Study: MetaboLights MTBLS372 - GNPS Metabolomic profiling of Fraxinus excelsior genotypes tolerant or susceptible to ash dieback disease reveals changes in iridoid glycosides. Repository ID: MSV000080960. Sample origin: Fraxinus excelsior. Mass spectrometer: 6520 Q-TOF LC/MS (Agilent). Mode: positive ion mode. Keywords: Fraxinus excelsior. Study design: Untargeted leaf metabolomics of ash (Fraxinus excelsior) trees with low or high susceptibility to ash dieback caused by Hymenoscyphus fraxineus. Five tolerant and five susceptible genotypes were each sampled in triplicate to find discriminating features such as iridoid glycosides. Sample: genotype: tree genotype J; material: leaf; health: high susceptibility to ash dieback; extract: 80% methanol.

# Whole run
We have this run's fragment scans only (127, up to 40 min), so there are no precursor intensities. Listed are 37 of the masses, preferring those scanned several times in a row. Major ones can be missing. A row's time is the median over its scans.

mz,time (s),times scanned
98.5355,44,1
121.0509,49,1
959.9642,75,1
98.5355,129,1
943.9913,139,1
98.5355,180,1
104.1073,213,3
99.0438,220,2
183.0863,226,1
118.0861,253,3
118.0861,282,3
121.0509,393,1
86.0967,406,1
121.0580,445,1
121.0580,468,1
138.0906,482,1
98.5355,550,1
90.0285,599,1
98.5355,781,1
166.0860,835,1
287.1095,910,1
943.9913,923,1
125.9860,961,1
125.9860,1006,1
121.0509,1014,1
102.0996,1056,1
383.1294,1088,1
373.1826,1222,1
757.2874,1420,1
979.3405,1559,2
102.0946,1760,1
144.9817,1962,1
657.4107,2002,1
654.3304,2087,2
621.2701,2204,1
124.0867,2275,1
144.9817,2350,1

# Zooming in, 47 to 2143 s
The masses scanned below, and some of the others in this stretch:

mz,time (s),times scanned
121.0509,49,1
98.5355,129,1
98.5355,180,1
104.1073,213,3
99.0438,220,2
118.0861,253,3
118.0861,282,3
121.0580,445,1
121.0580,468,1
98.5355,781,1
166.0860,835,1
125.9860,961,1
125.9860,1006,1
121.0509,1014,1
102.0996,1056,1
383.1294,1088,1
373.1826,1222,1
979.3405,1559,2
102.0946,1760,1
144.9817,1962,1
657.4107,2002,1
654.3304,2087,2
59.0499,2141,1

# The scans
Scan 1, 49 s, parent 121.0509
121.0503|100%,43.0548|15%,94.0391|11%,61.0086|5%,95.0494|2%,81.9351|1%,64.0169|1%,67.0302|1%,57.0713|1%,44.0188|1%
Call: Ion formula probably C5H5N4+. The call may need more than this one scan.

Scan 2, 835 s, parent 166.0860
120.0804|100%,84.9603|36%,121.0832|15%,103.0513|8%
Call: Ion formula probably C9H12NO2+. The call may need more than this one scan. Confidence 0.65.
Ranked candidates:
- 0.19 Cinnamic acid, O=C(O)C=Cc1ccccc1 as [M+NH4]+
- 0.05 Phenylalanine, NC(Cc1ccccc1)C(=O)O as [M+H]+
- 0.76 not listed
Peak formulas, by exact mass:
- 120.0804 = C8H10N+

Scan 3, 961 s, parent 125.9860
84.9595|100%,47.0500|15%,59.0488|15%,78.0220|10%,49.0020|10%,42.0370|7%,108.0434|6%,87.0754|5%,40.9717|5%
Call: No confident formula. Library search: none.

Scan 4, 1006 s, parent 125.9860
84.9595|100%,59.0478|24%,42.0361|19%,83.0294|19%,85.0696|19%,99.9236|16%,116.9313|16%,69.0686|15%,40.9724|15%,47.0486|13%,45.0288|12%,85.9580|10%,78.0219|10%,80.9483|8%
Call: No confident formula. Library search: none.

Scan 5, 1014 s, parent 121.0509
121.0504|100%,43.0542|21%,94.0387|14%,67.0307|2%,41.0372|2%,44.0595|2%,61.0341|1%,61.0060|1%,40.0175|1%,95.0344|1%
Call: Ion formula C5H5N4+; adduct and structure open.

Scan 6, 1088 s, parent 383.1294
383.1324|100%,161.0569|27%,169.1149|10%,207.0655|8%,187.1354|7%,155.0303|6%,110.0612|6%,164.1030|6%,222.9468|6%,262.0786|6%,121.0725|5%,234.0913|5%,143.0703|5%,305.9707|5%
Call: By mass alone: 143.0703 C7H11O3+. No confident formula. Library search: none.

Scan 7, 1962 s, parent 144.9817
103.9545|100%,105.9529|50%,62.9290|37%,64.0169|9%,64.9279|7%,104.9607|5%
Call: Reads as inorganic or metal-containing ion. Confidence 0.80.

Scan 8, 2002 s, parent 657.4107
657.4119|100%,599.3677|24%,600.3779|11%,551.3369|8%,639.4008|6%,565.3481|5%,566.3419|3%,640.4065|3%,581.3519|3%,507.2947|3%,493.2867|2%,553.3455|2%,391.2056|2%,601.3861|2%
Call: Neutral losses: H2O to 639.4008. Formula candidates: C37H57N2O8+, score 0.52. The first would be C37H56N2O8 as [M+H]+. If C37H57N2O8+: assigned ions: 639.4008 C37H55N2O7+, 601.3861 C34H53N2O7+, 599.3677 C34H51N2O7+, 566.3419 C34H48NO6+, 553.3455 C29H49N2O8+, 551.3369 C34H47O6+, 507.2947 C28H43O8+, 493.2867 C26H41N2O7+, 391.2056 C17H31N2O8+. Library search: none.

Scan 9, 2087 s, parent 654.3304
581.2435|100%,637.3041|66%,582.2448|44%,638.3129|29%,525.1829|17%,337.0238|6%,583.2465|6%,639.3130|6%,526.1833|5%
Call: Ion formula probably C33H54NO8P2+. The call may need more than this one scan. Confidence 0.60.
Ranked candidates for C33H50O8P2 [M+NH4]+:
- 0.30 CC(C)(C)c1ccc(OP2(=O)OCC3(CO2)COP(=O)(Oc2ccc(C(C)(C)C)cc2C(C)(C)C)OC3)c(C(C)(C)C)c1
- 0.70 not listed
Peak formulas, by exact mass:
- 581.2435 = C29H43O8P2+
- 637.3041 = C33H51O8P2+
- 638.3129 = C33H52O8P2+•

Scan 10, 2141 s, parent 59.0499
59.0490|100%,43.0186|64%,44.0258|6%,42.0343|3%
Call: Ion formula C3H7O+; adduct and structure open. Confidence 0.91.
Ranked candidates for C3H6O [M+H]+:
- 0.17 Propanal, CCC=O
- 0.11 acetone, CC(C)=O
- 0.08 Allyl alcohol, C=CCO
- 0.08 Propylene oxide, CC1CO1
- 0.04 Methyl vinyl ether, C=COC
- 0.52 not listed
Peak formulas, by exact mass:
- 43.0186 = C2H3O+
- 59.0490 = precursor

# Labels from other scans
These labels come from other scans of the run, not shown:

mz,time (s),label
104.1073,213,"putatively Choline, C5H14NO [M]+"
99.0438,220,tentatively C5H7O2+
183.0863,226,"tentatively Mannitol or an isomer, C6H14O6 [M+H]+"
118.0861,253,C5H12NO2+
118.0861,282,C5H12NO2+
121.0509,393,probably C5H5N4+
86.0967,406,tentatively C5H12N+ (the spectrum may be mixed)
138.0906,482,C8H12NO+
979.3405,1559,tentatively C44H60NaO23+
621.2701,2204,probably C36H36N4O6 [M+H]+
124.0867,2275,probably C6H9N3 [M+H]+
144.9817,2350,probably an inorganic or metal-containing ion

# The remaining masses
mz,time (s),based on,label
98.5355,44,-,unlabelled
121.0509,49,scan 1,tentatively C5H5N4+
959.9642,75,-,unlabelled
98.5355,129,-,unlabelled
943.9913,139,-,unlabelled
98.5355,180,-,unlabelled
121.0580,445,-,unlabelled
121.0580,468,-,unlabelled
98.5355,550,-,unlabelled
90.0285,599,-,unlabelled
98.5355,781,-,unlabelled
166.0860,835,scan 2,tentatively C9H12NO2+
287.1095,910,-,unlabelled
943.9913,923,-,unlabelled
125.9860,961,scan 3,unlabelled
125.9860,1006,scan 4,unlabelled
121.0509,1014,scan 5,probably C5H5N4+
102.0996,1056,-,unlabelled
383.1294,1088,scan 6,unlabelled
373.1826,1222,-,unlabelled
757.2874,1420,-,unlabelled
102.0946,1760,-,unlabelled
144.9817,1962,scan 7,probably an inorganic or metal-containing ion
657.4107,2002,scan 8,unlabelled
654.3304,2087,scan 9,tentatively C33H54NO8P2+
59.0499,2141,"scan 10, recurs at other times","C3H7O+ (perhaps background, or a peak's tail)"